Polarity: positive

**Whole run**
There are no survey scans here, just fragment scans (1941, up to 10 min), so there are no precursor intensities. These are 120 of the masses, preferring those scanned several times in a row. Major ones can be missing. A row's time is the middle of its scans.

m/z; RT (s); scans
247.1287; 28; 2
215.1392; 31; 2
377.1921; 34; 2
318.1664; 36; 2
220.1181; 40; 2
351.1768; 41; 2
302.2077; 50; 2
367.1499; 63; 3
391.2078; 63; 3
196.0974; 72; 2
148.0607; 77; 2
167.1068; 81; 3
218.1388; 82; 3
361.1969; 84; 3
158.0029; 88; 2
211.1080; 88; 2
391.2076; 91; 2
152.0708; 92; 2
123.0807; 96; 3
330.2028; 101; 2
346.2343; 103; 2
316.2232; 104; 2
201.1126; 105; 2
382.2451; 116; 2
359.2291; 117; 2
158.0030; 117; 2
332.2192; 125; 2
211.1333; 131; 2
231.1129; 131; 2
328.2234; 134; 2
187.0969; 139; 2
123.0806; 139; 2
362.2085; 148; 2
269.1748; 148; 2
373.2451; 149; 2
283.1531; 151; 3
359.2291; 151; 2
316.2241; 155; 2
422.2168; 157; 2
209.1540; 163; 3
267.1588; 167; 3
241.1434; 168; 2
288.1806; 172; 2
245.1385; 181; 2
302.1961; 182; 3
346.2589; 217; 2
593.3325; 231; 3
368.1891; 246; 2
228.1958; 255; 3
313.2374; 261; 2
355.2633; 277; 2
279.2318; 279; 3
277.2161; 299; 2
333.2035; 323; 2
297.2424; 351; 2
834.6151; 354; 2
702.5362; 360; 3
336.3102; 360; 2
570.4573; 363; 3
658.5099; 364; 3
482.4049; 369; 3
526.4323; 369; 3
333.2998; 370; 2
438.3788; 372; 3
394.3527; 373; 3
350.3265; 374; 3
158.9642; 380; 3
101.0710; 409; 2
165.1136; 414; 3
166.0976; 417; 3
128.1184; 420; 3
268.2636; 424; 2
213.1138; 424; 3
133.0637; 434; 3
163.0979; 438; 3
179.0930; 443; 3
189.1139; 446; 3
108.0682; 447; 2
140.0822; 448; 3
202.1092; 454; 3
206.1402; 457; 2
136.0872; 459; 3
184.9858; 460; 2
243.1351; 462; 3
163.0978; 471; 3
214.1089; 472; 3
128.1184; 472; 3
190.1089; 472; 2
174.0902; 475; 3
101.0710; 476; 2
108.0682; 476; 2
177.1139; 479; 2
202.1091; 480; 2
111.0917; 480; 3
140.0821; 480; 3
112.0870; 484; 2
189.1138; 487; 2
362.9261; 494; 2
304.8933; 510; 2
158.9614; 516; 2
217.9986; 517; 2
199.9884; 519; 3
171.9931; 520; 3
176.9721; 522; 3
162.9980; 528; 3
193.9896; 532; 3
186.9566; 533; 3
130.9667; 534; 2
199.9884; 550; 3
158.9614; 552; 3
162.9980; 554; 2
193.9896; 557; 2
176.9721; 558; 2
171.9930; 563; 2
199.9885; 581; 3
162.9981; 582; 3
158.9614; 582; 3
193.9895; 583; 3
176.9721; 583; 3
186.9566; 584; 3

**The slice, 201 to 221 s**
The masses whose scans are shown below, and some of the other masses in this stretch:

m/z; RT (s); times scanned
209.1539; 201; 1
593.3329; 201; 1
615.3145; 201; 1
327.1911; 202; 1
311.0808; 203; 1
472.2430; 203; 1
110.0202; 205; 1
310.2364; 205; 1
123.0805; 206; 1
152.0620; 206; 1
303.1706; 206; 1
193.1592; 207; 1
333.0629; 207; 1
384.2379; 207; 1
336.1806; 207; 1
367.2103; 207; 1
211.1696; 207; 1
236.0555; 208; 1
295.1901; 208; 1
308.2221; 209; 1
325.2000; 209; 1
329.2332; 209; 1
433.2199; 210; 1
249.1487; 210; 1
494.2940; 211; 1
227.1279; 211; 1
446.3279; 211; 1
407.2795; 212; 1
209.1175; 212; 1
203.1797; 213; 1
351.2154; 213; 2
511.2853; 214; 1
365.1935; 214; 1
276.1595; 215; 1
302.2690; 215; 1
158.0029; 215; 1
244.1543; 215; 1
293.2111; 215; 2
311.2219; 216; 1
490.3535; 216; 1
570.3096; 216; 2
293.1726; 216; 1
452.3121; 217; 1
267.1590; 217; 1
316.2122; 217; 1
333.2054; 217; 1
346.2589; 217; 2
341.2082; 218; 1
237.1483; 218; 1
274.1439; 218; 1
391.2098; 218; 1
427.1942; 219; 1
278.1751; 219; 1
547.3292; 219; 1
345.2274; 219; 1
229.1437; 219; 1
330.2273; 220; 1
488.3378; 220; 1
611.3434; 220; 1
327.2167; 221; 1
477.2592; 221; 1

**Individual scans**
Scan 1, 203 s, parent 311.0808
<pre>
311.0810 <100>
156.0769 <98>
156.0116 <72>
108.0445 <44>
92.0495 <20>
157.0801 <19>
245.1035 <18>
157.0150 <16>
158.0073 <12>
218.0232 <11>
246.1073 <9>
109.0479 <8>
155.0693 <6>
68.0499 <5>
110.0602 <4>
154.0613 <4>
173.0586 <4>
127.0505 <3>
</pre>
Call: Peaks explained: 245.1035 C12H13N4O2+, 218.0232 C6H8N3O4S+, 156.0769 C6H10N3O2+, 156.0116 C6H6NO2S+, 108.0445 C6H6NO+, 92.0495 C6H6N+. [M+H]+ of C12H14N4O4S, probably Sulfadimethoxine, COc1cc(NS(=O)(=O)c2ccc(N)cc2)nc(OC)n1. Estimated probability 0.79.
Candidates for C12H14N4O4S [M+H]+, with the chance of each: Sulfadimethoxine, COc1cc(NS(=O)(=O)c2ccc(N)cc2)nc(OC)n1 (0.79); sulphamoprine, COc1cc(OC)nc(NS(=O)(=O)c2ccc(N)cc2)n1 (0.09); Sulfadoxine, COc1ncnc(NS(=O)(=O)c2ccc(N)cc2)c1OC (0.05); not listed (0.07)

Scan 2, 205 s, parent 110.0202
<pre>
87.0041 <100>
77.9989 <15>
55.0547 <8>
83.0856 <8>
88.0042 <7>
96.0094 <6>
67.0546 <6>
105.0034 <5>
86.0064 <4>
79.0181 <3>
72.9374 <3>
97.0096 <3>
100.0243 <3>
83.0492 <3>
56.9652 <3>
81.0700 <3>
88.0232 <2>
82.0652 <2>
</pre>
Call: Likely inorganic or metal-containing ion. This scan alone may not settle the call. Estimated probability 0.89.

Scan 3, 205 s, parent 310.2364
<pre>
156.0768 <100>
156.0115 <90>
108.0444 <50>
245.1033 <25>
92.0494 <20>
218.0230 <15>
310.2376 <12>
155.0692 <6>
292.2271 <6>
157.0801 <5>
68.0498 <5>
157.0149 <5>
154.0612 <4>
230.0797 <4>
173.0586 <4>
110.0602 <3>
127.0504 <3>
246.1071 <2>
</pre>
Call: Fragments with one fitting formula: 108.0444 C6H6NO+, 92.0494 C6H6N+.

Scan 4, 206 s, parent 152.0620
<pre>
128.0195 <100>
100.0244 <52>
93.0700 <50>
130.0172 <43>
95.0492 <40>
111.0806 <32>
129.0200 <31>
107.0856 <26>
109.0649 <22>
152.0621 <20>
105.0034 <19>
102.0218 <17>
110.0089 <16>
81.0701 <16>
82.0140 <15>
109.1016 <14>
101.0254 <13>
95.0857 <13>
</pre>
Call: No annotation.

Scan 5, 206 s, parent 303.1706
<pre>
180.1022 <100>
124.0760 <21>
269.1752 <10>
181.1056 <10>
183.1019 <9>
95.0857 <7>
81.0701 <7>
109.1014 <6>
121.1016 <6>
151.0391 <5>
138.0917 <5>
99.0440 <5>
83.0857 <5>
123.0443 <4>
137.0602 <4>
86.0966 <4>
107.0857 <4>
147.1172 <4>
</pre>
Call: Assigned product ions: 183.1019 C10H15O3+, 180.1022 C10H14NO2+, 124.0760 C7H10NO+, 109.1014 C8H13+, 95.0857 C7H11+, 81.0701 C6H9+. Ion formula probably C17H23N2O3+. Estimated probability 0.73.

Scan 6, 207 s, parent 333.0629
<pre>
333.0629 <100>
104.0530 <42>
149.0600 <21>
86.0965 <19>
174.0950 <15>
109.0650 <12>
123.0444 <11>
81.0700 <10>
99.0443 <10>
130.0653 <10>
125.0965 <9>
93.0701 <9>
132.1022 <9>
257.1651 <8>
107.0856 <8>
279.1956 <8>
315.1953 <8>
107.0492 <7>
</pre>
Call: Appears at about the same time as scan 1, and the two masses fit one molecule, C12H14N4O4S, as [M+H]+ there and [M+Na]+ here. [M+Na]+ of C12H14N4O4S; best candidate, uncertain: Sulfadimethoxine, COc1cc(NS(=O)(=O)c2ccc(N)cc2)nc(OC)n1. Estimated probability 0.65. Class: Benzene and substituted derivatives. Another ion of the same compound would help confirm this.

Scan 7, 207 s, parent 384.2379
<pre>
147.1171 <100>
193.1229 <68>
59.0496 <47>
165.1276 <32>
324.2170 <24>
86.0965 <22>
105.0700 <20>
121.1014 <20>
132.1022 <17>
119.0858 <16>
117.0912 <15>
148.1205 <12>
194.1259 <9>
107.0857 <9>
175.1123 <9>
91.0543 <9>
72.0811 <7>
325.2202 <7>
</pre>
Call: C20H34NO6+; most likely C20H33NO6 as [M+H]+. No structure assigned. Estimated probability 0.76.

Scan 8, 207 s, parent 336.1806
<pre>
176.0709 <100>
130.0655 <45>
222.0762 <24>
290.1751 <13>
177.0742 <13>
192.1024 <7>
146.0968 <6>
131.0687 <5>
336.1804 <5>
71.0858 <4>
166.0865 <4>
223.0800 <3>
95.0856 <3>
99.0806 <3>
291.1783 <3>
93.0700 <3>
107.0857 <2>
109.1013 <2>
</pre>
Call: C18H26NO5+; most likely C18H25NO5 as [M+H]+. No structure assigned. Estimated probability 0.98. Class: Carboxylic acids and derivatives.
Candidates for C18H25NO5 [M+H]+, with the chance of each: CCCCCC(=O)CC(NC(Cc1ccccc1)C(=O)O)C(=O)O (in silico) (0.17); not listed (0.83)

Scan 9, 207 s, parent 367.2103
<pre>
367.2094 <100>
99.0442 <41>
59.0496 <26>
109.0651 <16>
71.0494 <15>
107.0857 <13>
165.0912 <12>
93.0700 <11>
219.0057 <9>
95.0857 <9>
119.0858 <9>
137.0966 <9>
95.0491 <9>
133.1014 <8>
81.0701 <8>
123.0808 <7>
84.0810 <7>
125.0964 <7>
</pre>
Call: Candidate ion formulas, none certain: C19H28N4NaO2+ 0.11. Fragments with one fitting formula: 109.0651 C7H9O+, 107.0857 C8H11+, 99.0442 C5H7O2+, 71.0494 C4H7O+, 59.0496 C3H7O+.

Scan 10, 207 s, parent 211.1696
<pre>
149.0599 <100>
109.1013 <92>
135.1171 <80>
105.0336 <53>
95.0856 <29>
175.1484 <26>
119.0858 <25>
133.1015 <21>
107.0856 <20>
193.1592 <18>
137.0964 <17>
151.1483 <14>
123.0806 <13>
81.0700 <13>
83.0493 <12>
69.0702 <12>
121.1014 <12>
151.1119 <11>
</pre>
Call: C13H23O2+; most likely C13H22O2 as [M+H]+. No structure assigned. Estimated probability 0.98.

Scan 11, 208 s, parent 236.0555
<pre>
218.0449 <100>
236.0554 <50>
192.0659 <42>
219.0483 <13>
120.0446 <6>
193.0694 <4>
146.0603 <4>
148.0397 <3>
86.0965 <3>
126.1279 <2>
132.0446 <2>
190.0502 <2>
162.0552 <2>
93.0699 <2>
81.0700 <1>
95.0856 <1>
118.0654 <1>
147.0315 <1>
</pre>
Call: Assigned ions: 218.0449 C11H8NO4+, 192.0659 C10H10NO3+, 120.0446 C7H6NO+. C11H10NO5+; most likely C11H9NO5 as [M+H]+. No structure assigned. Estimated probability 0.85.

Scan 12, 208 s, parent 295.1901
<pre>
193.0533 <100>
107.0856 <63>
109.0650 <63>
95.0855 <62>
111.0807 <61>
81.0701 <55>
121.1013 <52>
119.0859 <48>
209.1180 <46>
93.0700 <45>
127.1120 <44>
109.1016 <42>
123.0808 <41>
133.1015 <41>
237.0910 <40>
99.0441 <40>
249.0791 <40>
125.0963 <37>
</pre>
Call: Fragment formulas: 109.0650 C7H9O+, 107.0856 C8H11+, 95.0855 C7H11+. Composition C17H27O4+; not identified further. Estimated probability 1.00.

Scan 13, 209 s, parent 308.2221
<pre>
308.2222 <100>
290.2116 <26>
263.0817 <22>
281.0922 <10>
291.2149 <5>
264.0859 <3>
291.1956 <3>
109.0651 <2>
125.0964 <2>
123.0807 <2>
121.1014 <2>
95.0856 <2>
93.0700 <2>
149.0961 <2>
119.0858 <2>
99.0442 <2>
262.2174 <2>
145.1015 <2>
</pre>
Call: Fragment formulas: 291.1956 C18H27O3+, 290.2116 C18H28NO2+, 125.0964 C8H13O+, 109.0651 C7H9O+. Composition C18H30NO3+; not identified further.

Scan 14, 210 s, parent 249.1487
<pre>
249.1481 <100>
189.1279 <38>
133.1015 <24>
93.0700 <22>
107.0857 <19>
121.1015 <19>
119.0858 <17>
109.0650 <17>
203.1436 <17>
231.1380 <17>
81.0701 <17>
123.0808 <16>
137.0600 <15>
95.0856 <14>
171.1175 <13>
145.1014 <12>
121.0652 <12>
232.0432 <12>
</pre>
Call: Composition C15H21O3+; not identified further. Estimated probability 1.00.

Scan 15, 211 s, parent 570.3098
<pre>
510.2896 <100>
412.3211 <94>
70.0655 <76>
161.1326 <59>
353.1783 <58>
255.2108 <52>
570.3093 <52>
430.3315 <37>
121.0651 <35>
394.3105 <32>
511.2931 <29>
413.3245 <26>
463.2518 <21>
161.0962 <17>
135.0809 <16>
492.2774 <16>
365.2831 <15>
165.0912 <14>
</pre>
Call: Assigned product ions: 510.2896 C27H44NO6S+, 412.3211 C27H42NO2+, 353.1783 C19H29O4S+, 255.2108 C19H27+, 161.1326 C12H17+, 70.0655 C4H8N+. C29H48NO8S+; most likely C29H47NO8S as [M+H]+. No structure assigned. Estimated probability 0.92. Class: Steroids and steroid derivatives.

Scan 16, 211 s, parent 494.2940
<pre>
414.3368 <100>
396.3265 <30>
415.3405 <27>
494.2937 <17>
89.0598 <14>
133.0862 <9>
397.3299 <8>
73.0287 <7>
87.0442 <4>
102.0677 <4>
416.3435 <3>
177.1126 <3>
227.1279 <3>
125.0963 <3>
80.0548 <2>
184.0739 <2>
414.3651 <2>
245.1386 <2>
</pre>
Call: Assigned ions: 414.3368 C27H44NO2+, 396.3265 C27H42NO+, 73.0287 C3H5O2+. C27H44NO5S+; most likely C27H43NO5S as [M+H]+. No structure assigned. Estimated probability 0.72.

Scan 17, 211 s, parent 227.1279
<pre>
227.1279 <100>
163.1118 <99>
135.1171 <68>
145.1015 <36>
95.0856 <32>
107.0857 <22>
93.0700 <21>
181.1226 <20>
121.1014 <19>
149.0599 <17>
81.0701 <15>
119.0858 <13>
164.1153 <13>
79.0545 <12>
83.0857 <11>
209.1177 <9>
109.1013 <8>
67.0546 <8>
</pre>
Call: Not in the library, but it fragments like Dihydroactinidiolide (CC1(C)CCCC2(C)OC(=O)C=C12) offset by +46.0055 = +CH2O2. That gives C12H18O4 ([M+H]+). The link is tentative.

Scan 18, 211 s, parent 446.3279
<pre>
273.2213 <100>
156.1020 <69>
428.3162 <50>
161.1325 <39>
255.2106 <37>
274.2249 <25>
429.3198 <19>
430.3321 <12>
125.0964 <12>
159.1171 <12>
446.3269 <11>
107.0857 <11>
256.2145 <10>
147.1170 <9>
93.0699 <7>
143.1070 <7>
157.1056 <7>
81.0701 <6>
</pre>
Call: Composition C27H44NO4+; not identified further. Estimated probability 1.00. Class: Steroids and steroid derivatives.

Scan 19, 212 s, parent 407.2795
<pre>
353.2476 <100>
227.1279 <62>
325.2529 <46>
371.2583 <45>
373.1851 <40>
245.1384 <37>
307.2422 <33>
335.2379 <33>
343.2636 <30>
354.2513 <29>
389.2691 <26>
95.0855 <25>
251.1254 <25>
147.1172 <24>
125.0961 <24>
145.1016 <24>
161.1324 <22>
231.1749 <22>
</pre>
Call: Level 4: C24H39O5+.

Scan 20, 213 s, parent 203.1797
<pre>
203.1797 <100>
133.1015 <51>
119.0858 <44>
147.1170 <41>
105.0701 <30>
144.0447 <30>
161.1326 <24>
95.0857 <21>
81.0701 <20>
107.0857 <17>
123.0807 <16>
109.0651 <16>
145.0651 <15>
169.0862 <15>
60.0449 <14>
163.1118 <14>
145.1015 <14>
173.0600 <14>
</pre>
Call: Fragments: 147.1170 C11H15+, 133.1015 C10H13+, 119.0858 C9H11+. Composition C15H23+; not identified further. Estimated probability 0.99.

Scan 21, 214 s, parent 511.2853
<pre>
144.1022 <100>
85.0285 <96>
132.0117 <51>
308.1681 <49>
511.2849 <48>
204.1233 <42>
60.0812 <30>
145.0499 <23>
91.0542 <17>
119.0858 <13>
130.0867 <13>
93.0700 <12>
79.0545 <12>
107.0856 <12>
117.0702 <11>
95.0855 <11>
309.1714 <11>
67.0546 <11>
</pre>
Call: Candidate ion formulas, none certain: C26H43N2O6S+ 0.12. Fragments with one fitting formula: 145.0499 C6H9O4+, 144.1022 C7H14NO2+, 91.0542 C7H7+, 85.0285 C4H5O2+, 60.0812 C3H10N+.

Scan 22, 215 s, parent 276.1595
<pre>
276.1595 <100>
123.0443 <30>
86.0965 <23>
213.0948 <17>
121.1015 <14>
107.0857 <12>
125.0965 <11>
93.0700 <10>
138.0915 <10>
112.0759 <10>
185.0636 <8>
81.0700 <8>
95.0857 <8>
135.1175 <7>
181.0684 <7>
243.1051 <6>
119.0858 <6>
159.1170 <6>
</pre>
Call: Ion formula probably C16H22NO3+. Estimated probability 0.88.

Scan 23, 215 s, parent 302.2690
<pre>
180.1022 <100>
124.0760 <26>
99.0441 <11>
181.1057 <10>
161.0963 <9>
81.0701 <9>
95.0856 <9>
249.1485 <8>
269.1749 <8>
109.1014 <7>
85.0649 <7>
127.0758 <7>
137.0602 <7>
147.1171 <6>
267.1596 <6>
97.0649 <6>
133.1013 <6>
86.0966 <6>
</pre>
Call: Fragments with one fitting formula: 99.0441 C5H7O2+, 97.0649 C6H9O+, 95.0856 C7H11+, 85.0649 C5H9O+, 81.0701 C6H9+.

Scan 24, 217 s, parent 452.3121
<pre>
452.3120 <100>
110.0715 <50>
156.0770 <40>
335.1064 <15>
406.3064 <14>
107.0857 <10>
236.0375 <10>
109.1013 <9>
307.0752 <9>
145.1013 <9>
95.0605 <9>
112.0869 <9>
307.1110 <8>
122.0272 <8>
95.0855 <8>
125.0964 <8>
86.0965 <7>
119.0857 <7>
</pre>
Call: Fragment formulas: 406.3064 C23H40N3O3+, 156.0770 C6H10N3O2+, 110.0715 C5H8N3+, 107.0857 C8H11+. Ion formula probably C24H42N3O5+. Estimated probability 0.56.
Candidates for C24H41N3O5 [M+H]+, with the chance of each: O=C(O)CCCCCCCCCCCCCCCCC(=O)NC(Cc1cnc[nH]1)C(=O)O (in silico) (0.11); not listed (0.89)

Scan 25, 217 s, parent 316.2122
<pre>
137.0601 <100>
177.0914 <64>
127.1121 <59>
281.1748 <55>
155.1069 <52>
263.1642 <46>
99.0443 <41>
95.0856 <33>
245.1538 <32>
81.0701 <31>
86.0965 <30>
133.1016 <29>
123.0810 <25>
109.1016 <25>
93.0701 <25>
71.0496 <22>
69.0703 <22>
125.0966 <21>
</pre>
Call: Composition C16H30NO5+; not identified further. Estimated probability 0.99.

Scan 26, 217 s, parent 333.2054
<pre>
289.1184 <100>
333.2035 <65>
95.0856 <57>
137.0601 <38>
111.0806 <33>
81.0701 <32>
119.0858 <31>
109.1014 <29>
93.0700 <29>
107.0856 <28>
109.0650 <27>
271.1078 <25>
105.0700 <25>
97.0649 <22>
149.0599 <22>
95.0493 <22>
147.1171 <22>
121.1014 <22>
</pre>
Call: Fragments with one fitting formula: 137.0601 C8H9O2+, 119.0858 C9H11+, 111.0806 C7H11O+, 95.0856 C7H11+, 81.0701 C6H9+.

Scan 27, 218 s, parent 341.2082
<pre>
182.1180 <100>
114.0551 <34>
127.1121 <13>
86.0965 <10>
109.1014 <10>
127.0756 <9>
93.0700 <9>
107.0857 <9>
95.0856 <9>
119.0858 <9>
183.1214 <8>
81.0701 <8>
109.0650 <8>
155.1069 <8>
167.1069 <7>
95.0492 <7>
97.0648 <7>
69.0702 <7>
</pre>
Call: Ion formula probably C17H29N2O5+. This spectrum alone may not be enough to confirm it. Estimated probability 0.63.

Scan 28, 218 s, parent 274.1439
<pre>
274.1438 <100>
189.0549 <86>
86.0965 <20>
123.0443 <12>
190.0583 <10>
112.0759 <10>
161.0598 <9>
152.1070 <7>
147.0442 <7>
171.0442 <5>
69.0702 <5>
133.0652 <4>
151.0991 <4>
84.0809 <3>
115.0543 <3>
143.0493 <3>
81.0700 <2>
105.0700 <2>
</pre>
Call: Assigned ions: 189.0549 C11H9O3+, 123.0443 C7H7O2+, 112.0759 C6H10NO+, 86.0965 C5H12N+. [M+H]+ of C16H19NO3; best candidate, uncertain: O=C(C=CC=Cc1ccc(O)c(O)c1)N1CCCCC1. Estimated probability 0.65.
Candidates for C16H19NO3 [M+H]+, with the chance of each: O=C(C=CC=Cc1ccc(O)c(O)c1)N1CCCCC1 (0.65); not listed (0.35)

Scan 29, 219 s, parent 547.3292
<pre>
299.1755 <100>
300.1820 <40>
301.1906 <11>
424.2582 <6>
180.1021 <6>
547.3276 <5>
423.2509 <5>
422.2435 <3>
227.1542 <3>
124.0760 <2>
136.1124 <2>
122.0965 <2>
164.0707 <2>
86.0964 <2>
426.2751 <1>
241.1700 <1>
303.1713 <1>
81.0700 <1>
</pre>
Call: C32H43N4O4+; most likely C32H42N4O4 as [M+H]+. No structure assigned. Estimated probability 0.80.

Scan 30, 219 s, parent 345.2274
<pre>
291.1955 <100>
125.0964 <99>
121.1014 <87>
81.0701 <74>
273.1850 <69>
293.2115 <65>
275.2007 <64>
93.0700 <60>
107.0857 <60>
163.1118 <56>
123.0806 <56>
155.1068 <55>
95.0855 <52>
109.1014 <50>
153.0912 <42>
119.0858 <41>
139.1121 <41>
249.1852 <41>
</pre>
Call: Assigned product ions: 291.1955 C18H27O3+, 273.1850 C18H25O2+, 125.0964 C8H13O+, 121.1014 C9H13+, 93.0700 C7H9+, 81.0701 C6H9+. Composition C18H33O6+; not identified further. Estimated probability 0.99.

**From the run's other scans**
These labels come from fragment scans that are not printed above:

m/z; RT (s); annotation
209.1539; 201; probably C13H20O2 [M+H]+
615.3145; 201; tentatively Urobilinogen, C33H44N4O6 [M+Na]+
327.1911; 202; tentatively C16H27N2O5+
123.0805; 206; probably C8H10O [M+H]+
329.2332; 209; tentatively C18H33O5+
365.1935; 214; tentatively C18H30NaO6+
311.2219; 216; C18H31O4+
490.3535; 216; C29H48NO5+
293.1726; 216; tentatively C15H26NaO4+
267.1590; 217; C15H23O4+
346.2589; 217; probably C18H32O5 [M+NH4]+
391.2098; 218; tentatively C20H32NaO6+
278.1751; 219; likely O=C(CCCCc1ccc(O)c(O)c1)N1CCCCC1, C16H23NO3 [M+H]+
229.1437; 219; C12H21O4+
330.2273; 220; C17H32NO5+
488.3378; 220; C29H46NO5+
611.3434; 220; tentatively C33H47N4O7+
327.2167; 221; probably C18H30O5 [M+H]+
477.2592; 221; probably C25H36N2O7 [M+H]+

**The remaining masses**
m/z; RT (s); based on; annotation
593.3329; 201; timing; probably [M+H]+ of the molecule that gives 615.3145 (tentatively Urobilinogen)
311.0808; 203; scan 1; likely Sulfadimethoxine, C12H14N4O4S [M+H]+, often an added standard
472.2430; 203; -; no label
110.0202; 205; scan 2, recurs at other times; probably an inorganic or metal-containing ion (perhaps background, or a peak's tail)
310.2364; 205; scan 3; no label
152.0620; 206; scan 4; no label
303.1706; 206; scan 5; tentatively C17H23N2O3+
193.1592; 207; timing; probably [M+H-H2O]+ of the molecule that gives 211.1696 (C13H22O2)
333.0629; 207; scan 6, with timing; probably [M+Na]+ of the molecule that gives 311.0808 (likely Sulfadimethoxine), often an added standard
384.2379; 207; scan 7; probably C20H33NO6 [M+H]+
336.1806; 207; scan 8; probably C18H25NO5 [M+H]+
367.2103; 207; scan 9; no label
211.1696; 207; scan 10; probably C13H22O2 [M+H]+
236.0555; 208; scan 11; probably C11H9NO5 [M+H]+
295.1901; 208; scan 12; C17H27O4+
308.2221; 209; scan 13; probably C18H30NO3+
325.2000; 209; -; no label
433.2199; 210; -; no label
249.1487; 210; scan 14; C15H21O3+
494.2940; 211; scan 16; probably C27H43NO5S [M+H]+
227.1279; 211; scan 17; probably C12H18O4 [M+H]+
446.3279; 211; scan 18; C27H44NO4+
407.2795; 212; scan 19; C24H39O5+
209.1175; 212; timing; probably [M+H-H2O]+ of the molecule that gives 227.1279 (C12H18O4)
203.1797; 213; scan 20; C15H23+
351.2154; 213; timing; probably [M+Na]+ of the molecule that gives 346.2589 (C18H32O5)
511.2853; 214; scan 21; no label
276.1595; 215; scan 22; tentatively C16H22NO3+
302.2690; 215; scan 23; no label
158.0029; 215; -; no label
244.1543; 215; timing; probably [M+NH4]+ of the molecule that gives 227.1279 (C12H18O4)
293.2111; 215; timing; probably [M+H-2H2O]+ of the molecule that gives 346.2589 (C18H32O5)
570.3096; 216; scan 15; probably C29H47NO8S [M+H]+
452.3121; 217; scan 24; tentatively C24H42N3O5+
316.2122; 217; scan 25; C16H30NO5+
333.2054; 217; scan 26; no label
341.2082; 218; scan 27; tentatively C17H29N2O5+
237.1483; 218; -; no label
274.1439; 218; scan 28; tentatively O=C(C=CC=Cc1ccc(O)c(O)c1)N1CCCCC1, C16H19NO3 [M+H]+
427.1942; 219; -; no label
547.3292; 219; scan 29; probably C32H42N4O4 [M+H]+
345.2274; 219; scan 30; C18H33O6+

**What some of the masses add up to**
- At 201 s, 2 masses probably come from one molecule, tentatively Urobilinogen (C33H44N4O6): 615.3145 [M+Na]+ and 593.3329 [M+H]+.
- At 203 s, 2 masses probably come from one molecule, likely Sulfadimethoxine (C12H14N4O4S), often an added standard: 311.0808 [M+H]+ and 333.0629 [M+Na]+.
- At 207 s, 2 masses probably come from one molecule, C13H22O2: 211.1696 [M+H]+ and 193.1592 [M+H-H2O]+.
- At 211 s, 3 masses probably come from one molecule, C12H18O4: 227.1279 [M+H]+, 244.1543 [M+NH4]+ and 209.1175 [M+H-H2O]+.
- At 217 s, 3 masses probably come from one molecule, C18H32O5: 346.2589 [M+NH4]+, 351.2154 [M+Na]+ and 293.2111 [M+H-2H2O]+.